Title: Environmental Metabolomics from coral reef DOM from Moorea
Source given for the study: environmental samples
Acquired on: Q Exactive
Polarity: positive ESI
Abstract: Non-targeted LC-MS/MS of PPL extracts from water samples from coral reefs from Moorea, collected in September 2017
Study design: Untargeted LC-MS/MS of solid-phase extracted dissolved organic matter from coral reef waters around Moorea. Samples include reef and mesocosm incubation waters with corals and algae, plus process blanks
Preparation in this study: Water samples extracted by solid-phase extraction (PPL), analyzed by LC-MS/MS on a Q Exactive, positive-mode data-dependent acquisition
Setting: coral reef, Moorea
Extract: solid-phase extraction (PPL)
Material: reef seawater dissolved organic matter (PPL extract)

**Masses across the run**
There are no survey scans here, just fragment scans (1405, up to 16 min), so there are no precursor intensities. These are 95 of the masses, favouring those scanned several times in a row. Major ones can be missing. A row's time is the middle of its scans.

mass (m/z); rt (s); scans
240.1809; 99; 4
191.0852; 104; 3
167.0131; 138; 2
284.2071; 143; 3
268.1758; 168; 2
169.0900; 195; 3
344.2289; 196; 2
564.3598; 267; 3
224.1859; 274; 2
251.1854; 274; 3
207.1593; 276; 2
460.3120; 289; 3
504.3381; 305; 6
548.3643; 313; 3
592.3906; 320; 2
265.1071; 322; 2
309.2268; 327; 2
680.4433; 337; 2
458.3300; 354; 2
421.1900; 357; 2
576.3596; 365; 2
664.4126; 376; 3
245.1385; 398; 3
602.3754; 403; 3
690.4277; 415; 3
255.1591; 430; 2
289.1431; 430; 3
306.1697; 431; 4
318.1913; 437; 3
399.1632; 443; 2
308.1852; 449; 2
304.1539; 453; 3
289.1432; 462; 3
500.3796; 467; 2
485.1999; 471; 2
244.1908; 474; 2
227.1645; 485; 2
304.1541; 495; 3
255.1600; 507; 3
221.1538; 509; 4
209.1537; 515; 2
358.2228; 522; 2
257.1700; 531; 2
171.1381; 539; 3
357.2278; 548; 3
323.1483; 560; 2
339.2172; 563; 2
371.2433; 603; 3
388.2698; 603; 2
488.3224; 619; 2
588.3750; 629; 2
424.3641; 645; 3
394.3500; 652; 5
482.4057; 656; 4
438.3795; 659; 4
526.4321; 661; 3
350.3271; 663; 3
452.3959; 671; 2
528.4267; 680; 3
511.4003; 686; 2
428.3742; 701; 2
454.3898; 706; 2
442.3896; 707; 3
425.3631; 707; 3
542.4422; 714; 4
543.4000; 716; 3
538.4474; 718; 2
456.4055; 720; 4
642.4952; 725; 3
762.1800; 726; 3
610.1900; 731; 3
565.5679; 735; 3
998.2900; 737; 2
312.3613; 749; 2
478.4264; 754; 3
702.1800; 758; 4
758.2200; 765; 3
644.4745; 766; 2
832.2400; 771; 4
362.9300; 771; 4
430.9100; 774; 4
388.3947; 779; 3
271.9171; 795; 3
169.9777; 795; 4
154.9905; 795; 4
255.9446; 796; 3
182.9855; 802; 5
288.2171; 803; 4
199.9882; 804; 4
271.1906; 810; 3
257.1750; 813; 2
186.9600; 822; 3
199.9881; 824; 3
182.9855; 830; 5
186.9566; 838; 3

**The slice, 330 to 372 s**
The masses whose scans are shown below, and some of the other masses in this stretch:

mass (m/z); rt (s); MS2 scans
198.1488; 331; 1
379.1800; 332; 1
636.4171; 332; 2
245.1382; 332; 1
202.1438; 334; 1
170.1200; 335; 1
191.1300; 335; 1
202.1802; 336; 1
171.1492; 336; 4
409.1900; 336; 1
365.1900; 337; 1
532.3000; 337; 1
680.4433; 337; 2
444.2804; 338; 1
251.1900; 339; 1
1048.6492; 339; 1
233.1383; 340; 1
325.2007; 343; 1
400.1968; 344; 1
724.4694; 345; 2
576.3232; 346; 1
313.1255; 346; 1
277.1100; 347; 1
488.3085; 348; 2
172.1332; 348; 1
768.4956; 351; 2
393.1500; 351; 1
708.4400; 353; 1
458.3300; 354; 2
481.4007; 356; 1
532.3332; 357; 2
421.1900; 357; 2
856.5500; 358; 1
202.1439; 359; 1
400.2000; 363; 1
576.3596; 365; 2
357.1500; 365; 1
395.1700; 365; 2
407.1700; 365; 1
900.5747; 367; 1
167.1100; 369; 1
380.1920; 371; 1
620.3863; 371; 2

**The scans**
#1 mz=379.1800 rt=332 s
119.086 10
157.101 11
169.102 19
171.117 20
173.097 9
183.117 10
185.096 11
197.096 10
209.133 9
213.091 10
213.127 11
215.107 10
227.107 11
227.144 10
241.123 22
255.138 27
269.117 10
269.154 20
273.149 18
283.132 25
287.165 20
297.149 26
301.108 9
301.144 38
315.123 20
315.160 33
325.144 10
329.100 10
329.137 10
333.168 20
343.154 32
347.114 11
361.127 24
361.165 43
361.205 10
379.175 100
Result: Likely calcium adduct ion: CaC16H34NO4Cl+.

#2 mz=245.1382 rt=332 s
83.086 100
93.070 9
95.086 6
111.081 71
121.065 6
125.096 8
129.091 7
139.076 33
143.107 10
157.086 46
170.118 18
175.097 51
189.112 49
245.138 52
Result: Ion C12H21O5+, likely [M+H]+ of C12H20O5; structure open.
Peaks:
  m/z 245.138 C12H21O5+ (precursor)
  m/z 189.112 C9H17O4+ (C3H4O lost)
  m/z 175.097 C8H15O4+ (C4H6O lost)
  m/z 157.086 C8H13O3+ (C4H8O2 lost)
  m/z 143.107 C8H15O2+
  m/z 139.076 C8H11O2+
  m/z 129.091 C7H13O2+
  m/z 125.096 C8H13O+
  m/z 121.065 C8H9O+
  m/z 111.081 C7H11O+
  m/z 95.086 C7H11+
  m/z 93.070 C7H9+
  m/z 83.086 C6H11+

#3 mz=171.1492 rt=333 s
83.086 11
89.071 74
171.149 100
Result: Ion C9H19N2O+, likely [M+H]+ of C9H18N2O; structure open.
Possible structures for C9H18N2O [M+H]+ (probability):
  2-amino-N-cyclohexylpropanamide, CC(N)C(=O)NC1CCCCC1: 8%
  2-(methylamino)-N-(1-methylcyclopentyl)acetamide, CNCC(=O)NC1(C)CCCC1: 4%
  1-Cyclohexyl-3-ethylurea, CCNC(=O)NC1CCCCC1: 4%
  something else: 84%
Peaks:
  m/z 171.149 C9H19N2O+ (precursor)
  m/z 89.071 C3H9N2O+ (C6H10 lost)
  m/z 83.086 C6H11+ (C3H8N2O lost)

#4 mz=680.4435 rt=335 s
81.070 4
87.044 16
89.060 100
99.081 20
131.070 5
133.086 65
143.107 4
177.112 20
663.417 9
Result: Ion C30H66NO15+, likely [M+NH4]+ of C30H62O15; structure open.
Possible structures for C30H62O15 [M+NH4]+ (probability):
  CCOCCOCCOCCOCCOCCOCCOCCOCCOCCOCCOCCOCCOCCOCCO: 43%
  OCCOCCOCCOCCOCCOCCOCCCCOCCOCCOCCOCCOCCOCCOCCO: 17%
  something else: 40%
Peaks:
  m/z 663.417 C30H63O15+ (NH3 lost)
  m/z 177.112 C8H17O4+
  m/z 143.107 C8H15O2+
  m/z 133.086 C6H13O3+
  m/z 131.070 C6H11O3+
  m/z 99.081 C6H11O+
  m/z 89.060 C4H9O2+
  m/z 87.044 C4H7O2+
  m/z 81.070 C6H9+

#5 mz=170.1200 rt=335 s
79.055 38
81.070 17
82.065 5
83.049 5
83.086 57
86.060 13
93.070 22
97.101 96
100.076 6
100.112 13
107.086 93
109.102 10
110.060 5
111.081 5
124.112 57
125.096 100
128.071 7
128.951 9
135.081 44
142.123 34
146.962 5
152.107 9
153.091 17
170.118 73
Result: Ion C9H16NO2+, likely [M+H]+ of C9H15NO2; structure open.
Peaks:
  m/z 170.118 C9H16NO2+ (precursor)
  m/z 153.091 C9H13O2+ (NH3 lost)
  m/z 152.107 C9H14NO+ (H2O lost)
  m/z 142.123 C8H16NO+ (CO lost)
  m/z 135.081 C9H11O+ (H2O + NH3 lost)
  m/z 128.071 C6H10NO2+ (C3H6 lost)
  m/z 125.096 C8H13O+ (CH3NO lost)
  m/z 124.112 C8H14N+ (CH2O2 lost)
  m/z 111.081 C7H11O+ (C2H5NO lost)
  m/z 110.060 C6H8NO+ (C3H8O lost)
  m/z 109.102 C8H13+ (CH3NO2 lost)
  m/z 107.086 C8H11+ (CH5NO2 lost)
  m/z 100.112 C6H14N+ (C3H2O2 lost)
  m/z 100.076 C5H10NO+ (C4H6O lost)
  m/z 97.101 C7H13+ (C2H3NO2 lost)
  m/z 93.070 C7H9+ (C2H7NO2 lost)
  m/z 86.060 C4H8NO+ (C5H8O lost)
  m/z 83.086 C6H11+ (C3H5NO2 lost)
  m/z 83.049 C5H7O+ (C4H9NO lost)
  m/z 82.065 C5H8N+ (C4H8O2 lost)
  m/z 81.070 C6H9+ (C3H7NO2 lost)
  m/z 79.055 C6H7+ (C3H9NO2 lost)

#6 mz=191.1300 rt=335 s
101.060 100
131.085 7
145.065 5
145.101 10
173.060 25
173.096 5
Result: Small ions: 145.101 C11H13+, 131.085 C10H11+. Formula: undetermined. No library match.

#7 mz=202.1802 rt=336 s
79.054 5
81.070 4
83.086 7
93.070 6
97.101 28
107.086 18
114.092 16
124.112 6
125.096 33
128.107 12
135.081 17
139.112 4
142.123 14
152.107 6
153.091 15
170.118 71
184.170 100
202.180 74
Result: Ion C11H24NO2+, likely [M+H]+ of C11H23NO2; structure open.
Peaks:
  m/z 202.180 C11H24NO2+ (precursor)
  m/z 184.170 C11H22NO+ (H2O lost)
  m/z 142.123 C8H16NO+ (C3H8O lost)
  m/z 139.112 C9H15O+
  m/z 128.107 C7H14NO+ (C4H10O lost)
  m/z 125.096 C8H13O+
  m/z 124.112 C8H14N+
  m/z 114.092 C6H12NO+ (C5H12O lost)
  m/z 107.086 C8H11+
  m/z 97.101 C7H13+
  m/z 93.070 C7H9+
  m/z 83.086 C6H11+
  m/z 81.070 C6H9+
  m/z 79.054 C6H7+

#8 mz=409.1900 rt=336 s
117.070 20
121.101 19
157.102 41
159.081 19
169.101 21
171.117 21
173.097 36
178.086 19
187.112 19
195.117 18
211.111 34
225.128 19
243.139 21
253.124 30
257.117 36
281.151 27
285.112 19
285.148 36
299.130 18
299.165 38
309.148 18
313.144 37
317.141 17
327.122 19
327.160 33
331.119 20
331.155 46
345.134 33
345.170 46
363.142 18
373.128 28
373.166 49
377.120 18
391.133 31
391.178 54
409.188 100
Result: Likely calcium adduct ion: CaC17H36NO5Cl+. A better scan would help confirm this.

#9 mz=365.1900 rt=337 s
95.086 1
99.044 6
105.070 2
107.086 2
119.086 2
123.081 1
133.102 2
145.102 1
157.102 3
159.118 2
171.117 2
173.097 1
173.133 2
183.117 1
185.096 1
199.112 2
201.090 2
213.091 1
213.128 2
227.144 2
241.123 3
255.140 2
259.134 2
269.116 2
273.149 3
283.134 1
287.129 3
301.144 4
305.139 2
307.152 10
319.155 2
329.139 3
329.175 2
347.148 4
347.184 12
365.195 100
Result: Small ions: 173.133 C13H17+, 171.117 C13H15+, 157.102 C12H13+, 145.102 C11H13+, 133.102 C10H13+, 123.081 C8H11O+, 119.086 C9H11+, 107.086 C8H11+, 105.070 C8H9+, 99.044 C5H7O2+, 95.086 C7H11+. Formula: undetermined. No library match.

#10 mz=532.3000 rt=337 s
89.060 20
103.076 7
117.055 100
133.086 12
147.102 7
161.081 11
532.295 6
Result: [M+NH4]+ of C22H42O13; a weak lead is COC(=O)COCCOCCOCCOCCOCCOCCOCCOCCOCC(=O)OC or something close to it.
Possible structures for C22H42O13 [M+NH4]+ (probability):
  COC(=O)COCCOCCOCCOCCOCCOCCOCCOCCOCC(=O)OC: 42%
  O=C(O)CCOCCOCCOCCOCCOCCOCCOCCOCCOCCC(=O)O: 26%
  something else: 32%
Peaks:
  m/z 532.295 C22H46NO13+ (precursor)
  m/z 161.081 C7H13O4+
  m/z 147.102 C7H15O3+
  m/z 133.086 C6H13O3+
  m/z 117.055 C5H9O3+
  m/z 103.076 C5H11O2+
  m/z 89.060 C4H9O2+

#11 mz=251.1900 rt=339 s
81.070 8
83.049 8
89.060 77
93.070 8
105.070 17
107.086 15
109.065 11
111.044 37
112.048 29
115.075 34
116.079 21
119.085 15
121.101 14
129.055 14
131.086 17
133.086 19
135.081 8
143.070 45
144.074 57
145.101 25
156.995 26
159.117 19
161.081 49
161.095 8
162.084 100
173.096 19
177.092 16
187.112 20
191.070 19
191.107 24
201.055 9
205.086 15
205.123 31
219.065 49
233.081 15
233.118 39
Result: Formula: undetermined. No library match.

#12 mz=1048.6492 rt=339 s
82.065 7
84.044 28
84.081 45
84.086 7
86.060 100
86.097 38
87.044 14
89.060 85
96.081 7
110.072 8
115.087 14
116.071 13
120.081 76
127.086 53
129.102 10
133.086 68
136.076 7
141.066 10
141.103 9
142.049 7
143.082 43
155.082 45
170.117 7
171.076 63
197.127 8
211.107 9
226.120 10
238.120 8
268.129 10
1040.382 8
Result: Ion formula probably C46H98NO24+. A better scan would help confirm this.
Peaks:
  m/z 226.120 C12H18O4+•
  m/z 170.117 C9H16NO2+
  m/z 133.086 C6H13O3+
  m/z 89.060 C4H9O2+
  m/z 87.044 C4H7O2+

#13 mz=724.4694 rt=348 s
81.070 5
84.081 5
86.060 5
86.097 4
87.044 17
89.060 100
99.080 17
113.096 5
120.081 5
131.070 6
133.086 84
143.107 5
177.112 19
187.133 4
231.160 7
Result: Ion formula probably C32H70NO16+.
Possible structures for C32H66O16 [M+NH4]+ (probability):
  OCCOCCOCCOCCOCCOCCOCCOCCCCOCCOCCOCCOCCOCCOCCOCCO (in silico): 11%
  CCOCCOCCOCCOCCOCCOCCOCCOCCOCCOCCOCCOCCOCCOCCOCCO: 4%
  something else: 85%
Peaks:
  m/z 231.160 C12H23O4+
  m/z 187.133 C10H19O3+
  m/z 177.112 C8H17O4+
  m/z 143.107 C8H15O2+
  m/z 133.086 C6H13O3+
  m/z 131.070 C6H11O3+
  m/z 113.096 C7H13O+
  m/z 99.080 C6H11O+
  m/z 89.060 C4H9O2+
  m/z 87.044 C4H7O2+
  m/z 81.070 C6H9+

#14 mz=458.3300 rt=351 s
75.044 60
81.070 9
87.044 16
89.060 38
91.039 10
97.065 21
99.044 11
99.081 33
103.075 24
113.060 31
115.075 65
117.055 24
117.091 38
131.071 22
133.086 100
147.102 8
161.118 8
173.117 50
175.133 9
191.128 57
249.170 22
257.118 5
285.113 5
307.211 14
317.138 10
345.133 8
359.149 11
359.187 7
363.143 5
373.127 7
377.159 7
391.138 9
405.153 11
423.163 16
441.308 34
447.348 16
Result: Small ions: 173.117 C9H17O3+, 161.118 C8H17O3+, 147.102 C7H15O3+, 133.086 C6H13O3+, 131.071 C6H11O3+, 117.091 C6H13O2+, 117.055 C5H9O3+, 115.075 C6H11O2+, 113.060 C6H9O2+, 103.075 C5H11O2+, 99.081 C6H11O+, 99.044 C5H7O2+, 97.065 C6H9O+, 91.039 C3H7O3+, 89.060 C4H9O2+, 87.044 C4H7O2+, 81.070 C6H9+, 75.044 C3H7O2+. Commonly read as 133.086 (polyethylene glycol unit), 89.060 (polyethylene glycol unit), though other structures fit. Formula: undetermined. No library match.

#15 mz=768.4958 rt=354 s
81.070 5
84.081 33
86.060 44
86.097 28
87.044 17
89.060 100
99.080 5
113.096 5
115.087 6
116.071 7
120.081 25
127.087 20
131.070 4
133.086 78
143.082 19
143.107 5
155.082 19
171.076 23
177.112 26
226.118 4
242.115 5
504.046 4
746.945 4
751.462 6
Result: Composition C34H74NO17+; not identified further. A better scan would help confirm this.
Peaks:
  m/z 177.112 C8H17O4+
  m/z 143.107 C8H15O2+
  m/z 133.086 C6H13O3+
  m/z 131.070 C6H11O3+
  m/z 113.096 C7H13O+
  m/z 99.080 C6H11O+
  m/z 89.060 C4H9O2+
  m/z 87.044 C4H7O2+
  m/z 81.070 C6H9+

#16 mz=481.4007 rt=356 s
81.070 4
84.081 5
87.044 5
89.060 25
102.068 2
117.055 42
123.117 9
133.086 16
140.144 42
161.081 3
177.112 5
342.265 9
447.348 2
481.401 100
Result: Ion C28H53N2O4+, likely [M+H]+ of C28H52N2O4; structure open.
Possible structures for C28H52N2O4 [M+H]+ (probability):
  Bis(2,2,6,6-tetramethyl-4-piperidyl)sebacate, CC1(C)CC(OC(=O)CCCCCCCCC(=O)OC2CC(C)(C)NC(C)(C)C2)CC(C)(C)N1: 18%
  CC1(C)CC(OC(=O)C(CCCCCCCC(=O)O)C2CC(C)(C)NC(C)(C)C2)CC(C)(C)N1: 4%
  CCCCCCCC(C(=O)OC1CC(C)(C)NC(C)(C)C1)C(=O)OC1CC(C)(C)NC(C)(C)C1: 4%
  something else: 74%
Peaks:
  m/z 481.401 C28H53N2O4+ (precursor)
  m/z 342.265 C19H36NO4+
  m/z 161.081 C7H13O4+
  m/z 140.144 C9H18N+
  m/z 123.117 C9H15+
  m/z 117.055 C5H9O3+
  m/z 87.044 C4H7O2+
  m/z 84.081 C5H10N+
  m/z 81.070 C6H9+

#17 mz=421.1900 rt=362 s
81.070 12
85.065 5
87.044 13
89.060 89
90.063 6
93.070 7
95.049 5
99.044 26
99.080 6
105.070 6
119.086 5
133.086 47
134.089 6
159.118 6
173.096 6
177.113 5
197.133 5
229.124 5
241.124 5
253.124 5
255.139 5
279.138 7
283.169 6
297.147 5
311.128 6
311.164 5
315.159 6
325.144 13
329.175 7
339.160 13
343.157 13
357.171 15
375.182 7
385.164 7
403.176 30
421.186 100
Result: Small ions: 159.118 C12H15+, 133.086 C6H13O3+, 119.086 C9H11+, 105.070 C8H9+, 99.080 C6H11O+, 99.044 C5H7O2+, 95.049 C6H7O+, 93.070 C7H9+, 89.060 C4H9O2+, 87.044 C4H7O2+, 85.065 C5H9O+, 81.070 C6H9+. Commonly read as 133.086 (polyethylene glycol unit), 89.060 (polyethylene glycol unit), though other structures fit. Formula: undetermined. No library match.

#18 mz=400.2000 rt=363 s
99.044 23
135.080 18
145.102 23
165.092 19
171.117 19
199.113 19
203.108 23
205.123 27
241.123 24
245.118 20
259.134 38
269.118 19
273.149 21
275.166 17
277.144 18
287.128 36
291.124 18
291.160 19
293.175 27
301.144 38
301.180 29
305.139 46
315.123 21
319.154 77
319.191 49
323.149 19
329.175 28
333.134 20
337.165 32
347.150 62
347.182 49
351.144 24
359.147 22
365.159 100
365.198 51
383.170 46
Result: Small ions: 171.117 C13H15+, 165.092 C10H13O2+, 145.102 C11H13+, 135.080 C9H11O+, 99.044 C5H7O2+. Formula: undetermined. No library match.

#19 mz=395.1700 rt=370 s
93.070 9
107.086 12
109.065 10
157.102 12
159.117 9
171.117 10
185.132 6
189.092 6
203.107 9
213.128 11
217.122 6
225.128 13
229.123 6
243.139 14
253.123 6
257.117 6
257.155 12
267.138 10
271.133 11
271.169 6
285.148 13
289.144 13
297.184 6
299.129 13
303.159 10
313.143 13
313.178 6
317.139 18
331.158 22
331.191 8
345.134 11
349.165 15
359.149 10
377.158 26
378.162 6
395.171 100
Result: Ion C20H27O8+, likely [M+H]+ of C20H26O8; structure open.
Peaks:
  m/z 395.171 C20H27O8+ (precursor)
  m/z 359.149 C20H23O6+ (2 H2O lost)
  m/z 349.165 C19H25O6+ (CH2O2 lost)
  m/z 345.134 C19H21O6+
  m/z 317.139 C18H21O5+ (C2H6O3 lost)
  m/z 313.143 C19H21O4+
  m/z 303.159 C18H23O4+ (C2H4O4 lost)
  m/z 299.129 C18H19O4+
  m/z 289.144 C17H21O4+
  m/z 285.148 C18H21O3+
  m/z 271.169 C18H23O2+
  m/z 271.133 C17H19O3+
  m/z 267.138 C18H19O2+
  m/z 257.155 C17H21O2+
  m/z 257.117 C16H17O3+
  m/z 253.123 C17H17O2+
  m/z 243.139 C16H19O2+
  m/z 229.123 C15H17O2+
  m/z 225.128 C16H17O+
  m/z 217.122 C14H17O2+
  m/z 213.128 C15H17O+
  m/z 203.107 C13H15O2+
  m/z 189.092 C12H13O2+
  m/z 185.132 C14H17+
  m/z 171.117 C13H15+
  m/z 159.117 C12H15+
  m/z 157.102 C12H13+
  m/z 109.065 C7H9O+
  m/z 107.086 C8H11+
  m/z 93.070 C7H9+

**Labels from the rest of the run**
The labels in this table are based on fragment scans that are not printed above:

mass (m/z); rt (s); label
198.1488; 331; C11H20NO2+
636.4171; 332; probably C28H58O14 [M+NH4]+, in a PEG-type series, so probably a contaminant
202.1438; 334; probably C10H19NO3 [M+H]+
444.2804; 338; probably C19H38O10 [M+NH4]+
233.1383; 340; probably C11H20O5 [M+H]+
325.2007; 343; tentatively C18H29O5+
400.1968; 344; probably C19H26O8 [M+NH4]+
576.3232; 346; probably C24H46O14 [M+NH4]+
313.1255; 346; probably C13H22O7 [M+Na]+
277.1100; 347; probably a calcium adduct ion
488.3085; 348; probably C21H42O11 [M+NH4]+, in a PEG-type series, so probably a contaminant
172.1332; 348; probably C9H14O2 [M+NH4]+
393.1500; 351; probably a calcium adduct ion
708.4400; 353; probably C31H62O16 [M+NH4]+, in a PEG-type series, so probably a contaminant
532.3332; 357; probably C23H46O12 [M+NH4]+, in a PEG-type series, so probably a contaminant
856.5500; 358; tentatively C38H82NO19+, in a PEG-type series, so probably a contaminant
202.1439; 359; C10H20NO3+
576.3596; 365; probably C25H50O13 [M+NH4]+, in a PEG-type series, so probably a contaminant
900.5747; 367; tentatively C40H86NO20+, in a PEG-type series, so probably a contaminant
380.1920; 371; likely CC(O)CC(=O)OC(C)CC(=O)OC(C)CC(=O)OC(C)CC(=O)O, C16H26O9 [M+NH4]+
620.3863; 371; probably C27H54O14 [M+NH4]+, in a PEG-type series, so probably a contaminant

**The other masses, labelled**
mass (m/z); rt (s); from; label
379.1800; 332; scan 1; probably a calcium adduct ion
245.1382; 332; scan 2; probably C12H20O5 [M+H]+
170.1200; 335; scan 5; probably C9H15NO2 [M+H]+
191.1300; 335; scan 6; not assigned
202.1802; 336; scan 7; probably C11H23NO2 [M+H]+
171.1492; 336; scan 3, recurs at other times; probably C9H18N2O [M+H]+ (perhaps background, or a peak's tail)
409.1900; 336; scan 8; probably a calcium adduct ion
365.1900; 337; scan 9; not assigned
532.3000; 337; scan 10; tentatively COC(=O)COCCOCCOCCOCCOCCOCCOCCOCCOCC(=O)OC or an isomer, C22H42O13 [M+NH4]+, usually a lab contaminant
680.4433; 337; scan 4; probably C30H62O15 [M+NH4]+, in a PEG-type series, so probably a contaminant
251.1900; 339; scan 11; not assigned
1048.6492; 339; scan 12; tentatively C46H98NO24+
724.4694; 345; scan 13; tentatively C32H70NO16+, in a PEG-type series, so probably a contaminant
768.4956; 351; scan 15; probably C34H74NO17+, in a PEG-type series, so probably a contaminant
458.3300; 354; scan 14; not assigned
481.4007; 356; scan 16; probably C28H52N2O4 [M+H]+
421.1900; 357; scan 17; not assigned
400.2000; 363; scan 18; not assigned
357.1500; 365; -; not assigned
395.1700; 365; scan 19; probably C20H26O8 [M+H]+
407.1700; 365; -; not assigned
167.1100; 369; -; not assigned